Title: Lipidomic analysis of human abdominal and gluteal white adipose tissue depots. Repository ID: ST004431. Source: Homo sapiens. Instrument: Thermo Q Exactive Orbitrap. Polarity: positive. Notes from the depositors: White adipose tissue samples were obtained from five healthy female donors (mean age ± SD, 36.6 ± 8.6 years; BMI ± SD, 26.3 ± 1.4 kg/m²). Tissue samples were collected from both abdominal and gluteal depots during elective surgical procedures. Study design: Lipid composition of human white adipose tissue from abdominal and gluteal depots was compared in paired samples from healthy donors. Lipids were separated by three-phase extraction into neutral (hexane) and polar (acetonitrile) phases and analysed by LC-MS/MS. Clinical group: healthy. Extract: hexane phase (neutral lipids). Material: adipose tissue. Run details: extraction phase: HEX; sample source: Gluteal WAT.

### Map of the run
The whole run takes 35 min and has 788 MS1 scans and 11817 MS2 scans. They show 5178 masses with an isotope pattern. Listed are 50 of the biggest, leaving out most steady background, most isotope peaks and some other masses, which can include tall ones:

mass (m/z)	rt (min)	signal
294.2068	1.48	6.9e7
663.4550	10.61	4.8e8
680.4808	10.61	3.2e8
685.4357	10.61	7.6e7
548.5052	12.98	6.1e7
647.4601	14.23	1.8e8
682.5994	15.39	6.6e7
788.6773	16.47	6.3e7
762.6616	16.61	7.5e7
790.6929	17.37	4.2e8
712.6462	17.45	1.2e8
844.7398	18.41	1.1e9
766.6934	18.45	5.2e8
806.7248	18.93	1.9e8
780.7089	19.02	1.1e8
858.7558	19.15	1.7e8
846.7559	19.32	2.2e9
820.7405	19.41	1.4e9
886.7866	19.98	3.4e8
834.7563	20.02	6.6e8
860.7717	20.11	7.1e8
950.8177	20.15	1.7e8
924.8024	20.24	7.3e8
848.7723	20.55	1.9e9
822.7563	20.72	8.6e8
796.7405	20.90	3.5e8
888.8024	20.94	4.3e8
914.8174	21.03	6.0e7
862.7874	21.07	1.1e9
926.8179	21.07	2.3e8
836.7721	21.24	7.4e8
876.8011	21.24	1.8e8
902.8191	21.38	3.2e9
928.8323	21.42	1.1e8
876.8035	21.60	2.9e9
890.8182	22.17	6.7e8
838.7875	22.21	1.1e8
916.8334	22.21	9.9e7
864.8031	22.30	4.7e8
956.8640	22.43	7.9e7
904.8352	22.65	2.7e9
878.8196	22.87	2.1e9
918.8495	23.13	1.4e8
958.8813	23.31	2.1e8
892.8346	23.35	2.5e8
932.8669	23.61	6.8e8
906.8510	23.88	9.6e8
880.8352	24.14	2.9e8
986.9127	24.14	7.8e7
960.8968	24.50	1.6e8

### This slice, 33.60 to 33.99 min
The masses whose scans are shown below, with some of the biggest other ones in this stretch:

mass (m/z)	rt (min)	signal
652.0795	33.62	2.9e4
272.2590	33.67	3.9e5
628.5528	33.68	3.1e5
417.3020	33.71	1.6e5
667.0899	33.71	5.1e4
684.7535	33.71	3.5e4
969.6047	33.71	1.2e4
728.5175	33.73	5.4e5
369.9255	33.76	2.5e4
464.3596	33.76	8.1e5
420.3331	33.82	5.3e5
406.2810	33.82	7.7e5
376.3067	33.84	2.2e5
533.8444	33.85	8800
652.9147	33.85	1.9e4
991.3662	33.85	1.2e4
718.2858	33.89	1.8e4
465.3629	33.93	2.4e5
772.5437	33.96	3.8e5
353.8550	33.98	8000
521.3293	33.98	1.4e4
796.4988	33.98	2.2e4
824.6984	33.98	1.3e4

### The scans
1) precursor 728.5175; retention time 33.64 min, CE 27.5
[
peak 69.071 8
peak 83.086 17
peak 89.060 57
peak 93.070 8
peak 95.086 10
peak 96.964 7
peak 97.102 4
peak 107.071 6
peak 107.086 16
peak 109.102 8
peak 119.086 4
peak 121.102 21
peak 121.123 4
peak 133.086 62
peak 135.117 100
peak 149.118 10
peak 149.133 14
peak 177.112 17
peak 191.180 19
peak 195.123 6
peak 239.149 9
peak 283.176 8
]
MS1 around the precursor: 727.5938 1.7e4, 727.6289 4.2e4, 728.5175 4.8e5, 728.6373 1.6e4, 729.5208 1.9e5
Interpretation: Ion formula probably C36H74NO13+. This spectrum alone may not be enough to confirm it. (p = 0.81).
Candidates for C36H70O13 [M+NH4]+, with the chance of each: CCCCCCCCCC(=O)OCCOCCOCCOCCOCCOCCOCCOCCOCCOCCOC(=O)CCCCC, p=12% | CCCCC(CC)C(=O)OCCOCCOCCOCCOCCOCCOCCOCCOCCOCCOC(=O)C(CC)CCCC, p=8% | CCCCCCCC(=O)OCCOCCOCCOCCOCCOCCOCCOCCOCCOCCOC(=O)C(CC)CCCC, p=4% | something else, p=76%
Annotated peaks: 69.071: C5H9+ | 83.086: C6H11+ | 89.060: C4H9O2+ | 93.070: C7H9+ | 95.086: C7H11+ | 107.071: C4H11O3+ | 107.086: C8H11+ | 109.102: C8H13+ | 119.086: C9H11+ | 133.086: C6H13O3+ | 177.112: C8H17O4+ | 191.180: C14H23+ | 195.123: C8H19O5+ | 239.149: C10H23O6+ | 283.176: C12H27O7+

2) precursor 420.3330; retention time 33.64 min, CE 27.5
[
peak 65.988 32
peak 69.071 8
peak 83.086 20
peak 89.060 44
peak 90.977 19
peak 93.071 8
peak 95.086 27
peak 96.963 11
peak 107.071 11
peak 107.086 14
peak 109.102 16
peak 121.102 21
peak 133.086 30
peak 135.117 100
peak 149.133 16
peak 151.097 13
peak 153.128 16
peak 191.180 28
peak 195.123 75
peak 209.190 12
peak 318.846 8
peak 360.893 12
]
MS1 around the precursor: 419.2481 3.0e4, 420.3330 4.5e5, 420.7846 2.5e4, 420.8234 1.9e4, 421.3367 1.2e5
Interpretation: Likely formula C22H42O6 ([M+NH4]+, ion C22H46NO6+). A better scan would help confirm this. (p = 0.84).
Annotated peaks: 69.071: C5H9+ | 83.086: C6H11+ | 93.071: C7H9+ | 95.086: C7H11+ | 107.071: C4H11O3+ | 107.086: C8H11+ | 109.102: C8H13+ | 151.097: C6H15O4+ | 153.128: C10H17O+ | 191.180: C14H23+ | 195.123: C8H19O5+ | 209.190: C14H25O+

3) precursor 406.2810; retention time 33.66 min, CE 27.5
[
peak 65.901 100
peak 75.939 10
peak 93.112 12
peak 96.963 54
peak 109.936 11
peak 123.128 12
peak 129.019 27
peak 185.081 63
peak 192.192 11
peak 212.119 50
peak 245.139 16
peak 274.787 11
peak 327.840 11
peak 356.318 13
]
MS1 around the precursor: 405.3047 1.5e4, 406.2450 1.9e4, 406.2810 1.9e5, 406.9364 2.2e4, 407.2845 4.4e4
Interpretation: The ion is C20H40NO7+. A better scan would help confirm this. Much of the strong signal is not assigned to this ion.

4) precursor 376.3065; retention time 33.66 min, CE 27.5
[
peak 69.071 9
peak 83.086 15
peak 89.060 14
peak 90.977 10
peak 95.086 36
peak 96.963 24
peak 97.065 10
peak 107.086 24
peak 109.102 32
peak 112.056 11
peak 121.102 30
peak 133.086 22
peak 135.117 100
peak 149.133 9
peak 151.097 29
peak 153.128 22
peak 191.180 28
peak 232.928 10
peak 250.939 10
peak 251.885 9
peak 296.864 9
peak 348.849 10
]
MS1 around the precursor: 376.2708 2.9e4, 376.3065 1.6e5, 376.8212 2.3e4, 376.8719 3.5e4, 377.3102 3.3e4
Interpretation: Ion formula probably C20H42NO5+. (p = 0.67).
Annotated peaks: 69.071: C5H9+ | 83.086: C6H11+ | 95.086: C7H11+ | 97.065: C6H9O+ | 107.086: C8H11+ | 109.102: C8H13+ | 151.097: C6H15O4+ | 153.128: C10H17O+ | 191.180: C14H23+

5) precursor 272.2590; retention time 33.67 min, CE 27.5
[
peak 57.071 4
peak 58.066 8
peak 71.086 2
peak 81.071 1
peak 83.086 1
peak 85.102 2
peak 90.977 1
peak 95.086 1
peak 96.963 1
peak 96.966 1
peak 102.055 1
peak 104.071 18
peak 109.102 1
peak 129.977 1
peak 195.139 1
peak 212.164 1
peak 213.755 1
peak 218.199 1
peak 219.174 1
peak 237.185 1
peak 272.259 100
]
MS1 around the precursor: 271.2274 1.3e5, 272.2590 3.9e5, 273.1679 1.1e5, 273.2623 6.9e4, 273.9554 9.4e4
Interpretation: [M+H]+ of C16H33NO2; a weak lead is 2-(Dodecyldimethylammonio)acetate, CCCCCCCCCCCC[N+](C)(C)CC(=O)[O-] or something close to it. (p = 0.68). Class: Carboxylic acids and derivatives.
Annotated peaks: 57.071: C4H9+ | 58.066: C3H8N+ | 71.086: C5H11+ | 85.102: C6H13+ | 95.086: C7H11+ | 104.071: C4H10NO2+ | 109.102: C8H13+ | 272.259: precursor

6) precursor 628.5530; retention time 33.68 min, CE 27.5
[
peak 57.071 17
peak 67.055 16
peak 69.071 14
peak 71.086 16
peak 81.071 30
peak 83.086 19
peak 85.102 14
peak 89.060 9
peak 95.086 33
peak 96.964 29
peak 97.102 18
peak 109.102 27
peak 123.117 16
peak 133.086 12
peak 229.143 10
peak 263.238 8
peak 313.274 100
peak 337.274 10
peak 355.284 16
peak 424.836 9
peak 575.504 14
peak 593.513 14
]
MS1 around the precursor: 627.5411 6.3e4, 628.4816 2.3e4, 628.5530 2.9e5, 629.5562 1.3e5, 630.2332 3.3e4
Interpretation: The ion is C37H74NO6+. (p = 0.95). Class: Glycerolipids.
Annotated peaks: 57.071: C4H9+ | 67.055: C5H7+ | 69.071: C5H9+ | 71.086: C5H11+ | 81.071: C6H9+ | 83.086: C6H11+ | 85.102: C6H13+ | 95.086: C7H11+ | 97.102: C7H13+ | 109.102: C8H13+ | 263.238: C18H31O+

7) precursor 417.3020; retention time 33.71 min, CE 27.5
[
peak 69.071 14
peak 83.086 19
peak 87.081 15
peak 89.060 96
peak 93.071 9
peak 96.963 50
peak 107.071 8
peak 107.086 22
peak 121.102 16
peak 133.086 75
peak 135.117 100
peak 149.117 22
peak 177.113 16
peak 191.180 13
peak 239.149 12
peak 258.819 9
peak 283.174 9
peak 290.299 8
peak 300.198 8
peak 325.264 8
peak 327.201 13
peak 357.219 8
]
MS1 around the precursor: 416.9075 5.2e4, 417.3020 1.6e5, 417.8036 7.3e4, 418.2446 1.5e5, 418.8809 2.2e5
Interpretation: Fragments with one fitting formula: 133.086 C6H13O3+, 107.086 C8H11+, 107.071 C4H11O3+, 93.071 C7H9+, 89.060 C4H9O2+, 87.081 C5H11O+, 83.086 C6H11+, 69.071 C5H9+. Often a marker: 133.086 (polyethylene glycol unit), 89.060 (polyethylene glycol unit); isomers are possible.

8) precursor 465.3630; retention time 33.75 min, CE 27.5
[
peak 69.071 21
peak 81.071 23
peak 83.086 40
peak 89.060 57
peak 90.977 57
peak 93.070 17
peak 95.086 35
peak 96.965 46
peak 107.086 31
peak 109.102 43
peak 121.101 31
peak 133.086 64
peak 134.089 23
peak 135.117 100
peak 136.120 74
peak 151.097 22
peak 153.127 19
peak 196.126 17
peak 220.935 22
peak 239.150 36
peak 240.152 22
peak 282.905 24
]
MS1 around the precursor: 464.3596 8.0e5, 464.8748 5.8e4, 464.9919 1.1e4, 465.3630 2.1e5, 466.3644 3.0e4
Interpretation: Fragments with one fitting formula: 133.086 C6H13O3+, 109.102 C8H13+, 107.086 C8H11+, 95.086 C7H11+, 93.070 C7H9+, 89.060 C4H9O2+, 83.086 C6H11+, 81.071 C6H9+, 69.071 C5H9+. Often a marker: 133.086 (polyethylene glycol unit), 89.060 (polyethylene glycol unit); isomers are possible.

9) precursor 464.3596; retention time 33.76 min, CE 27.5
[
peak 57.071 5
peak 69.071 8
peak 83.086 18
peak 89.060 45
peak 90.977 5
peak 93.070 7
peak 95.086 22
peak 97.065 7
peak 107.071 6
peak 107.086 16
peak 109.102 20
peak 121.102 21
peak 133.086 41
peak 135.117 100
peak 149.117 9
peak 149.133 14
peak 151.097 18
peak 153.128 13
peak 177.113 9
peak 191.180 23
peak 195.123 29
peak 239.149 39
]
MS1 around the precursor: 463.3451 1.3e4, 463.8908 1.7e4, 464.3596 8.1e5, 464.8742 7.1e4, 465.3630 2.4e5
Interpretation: Ranked ion formulas (unconfirmed): C24H50NO7+, score 0.86. The first would be C24H46O7 as [M+NH4]+. Under C24H50NO7+: fragment formulas: 239.149 C10H23O6+, 195.123 C8H19O5+, 191.180 C14H23+, 153.128 C10H17O+, 151.097 C6H15O4+, 109.102 C8H13+, 107.086 C8H11+, 107.071 C4H11O3+, 97.065 C6H9O+, 95.086 C7H11+, 93.070 C7H9+, 83.086 C6H11+, 69.071 C5H9+, 57.071 C4H9+.

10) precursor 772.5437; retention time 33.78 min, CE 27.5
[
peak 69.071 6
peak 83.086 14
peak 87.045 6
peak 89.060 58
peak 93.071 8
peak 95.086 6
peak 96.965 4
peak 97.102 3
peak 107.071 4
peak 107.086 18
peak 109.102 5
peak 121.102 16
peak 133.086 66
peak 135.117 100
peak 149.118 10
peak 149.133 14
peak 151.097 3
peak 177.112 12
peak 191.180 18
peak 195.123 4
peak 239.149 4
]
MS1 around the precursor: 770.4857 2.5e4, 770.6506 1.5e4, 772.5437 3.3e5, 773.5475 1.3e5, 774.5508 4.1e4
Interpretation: Ion formula probably C38H78NO14+. This spectrum alone may not be enough to confirm it. (p = 0.80).
Annotated peaks: 69.071: C5H9+ | 83.086: C6H11+ | 87.045: C4H7O2+ | 89.060: C4H9O2+ | 93.071: C7H9+ | 95.086: C7H11+ | 107.071: C4H11O3+ | 107.086: C8H11+ | 109.102: C8H13+ | 133.086: C6H13O3+ | 177.112: C8H17O4+ | 191.180: C14H23+ | 195.123: C8H19O5+

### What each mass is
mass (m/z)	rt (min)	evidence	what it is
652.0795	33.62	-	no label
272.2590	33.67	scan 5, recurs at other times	tentatively 2-(Dodecyldimethylammonio)acetate or an isomer, C16H33NO2 [M+H]+, usually a lab contaminant (perhaps background, or a peak's tail)
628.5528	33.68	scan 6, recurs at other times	C37H74NO6+ (perhaps background, or a peak's tail)
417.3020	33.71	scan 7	no label
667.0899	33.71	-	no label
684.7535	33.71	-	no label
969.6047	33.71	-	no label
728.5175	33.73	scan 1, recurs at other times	tentatively C36H74NO13+ (perhaps background, or a peak's tail)
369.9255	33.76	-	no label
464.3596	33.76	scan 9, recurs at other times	no label (perhaps background, or a peak's tail)
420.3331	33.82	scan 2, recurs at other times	probably C22H42O6 [M+NH4]+ (perhaps background, or a peak's tail)
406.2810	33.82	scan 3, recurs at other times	probably C20H40NO7+ (the spectrum may be mixed) (perhaps background, or a peak's tail)
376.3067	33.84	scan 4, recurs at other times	tentatively C20H42NO5+ (perhaps background, or a peak's tail)
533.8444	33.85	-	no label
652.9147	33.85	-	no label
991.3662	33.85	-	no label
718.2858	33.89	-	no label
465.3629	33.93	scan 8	no label
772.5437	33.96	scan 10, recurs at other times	tentatively C38H78NO14+ (perhaps background, or a peak's tail)
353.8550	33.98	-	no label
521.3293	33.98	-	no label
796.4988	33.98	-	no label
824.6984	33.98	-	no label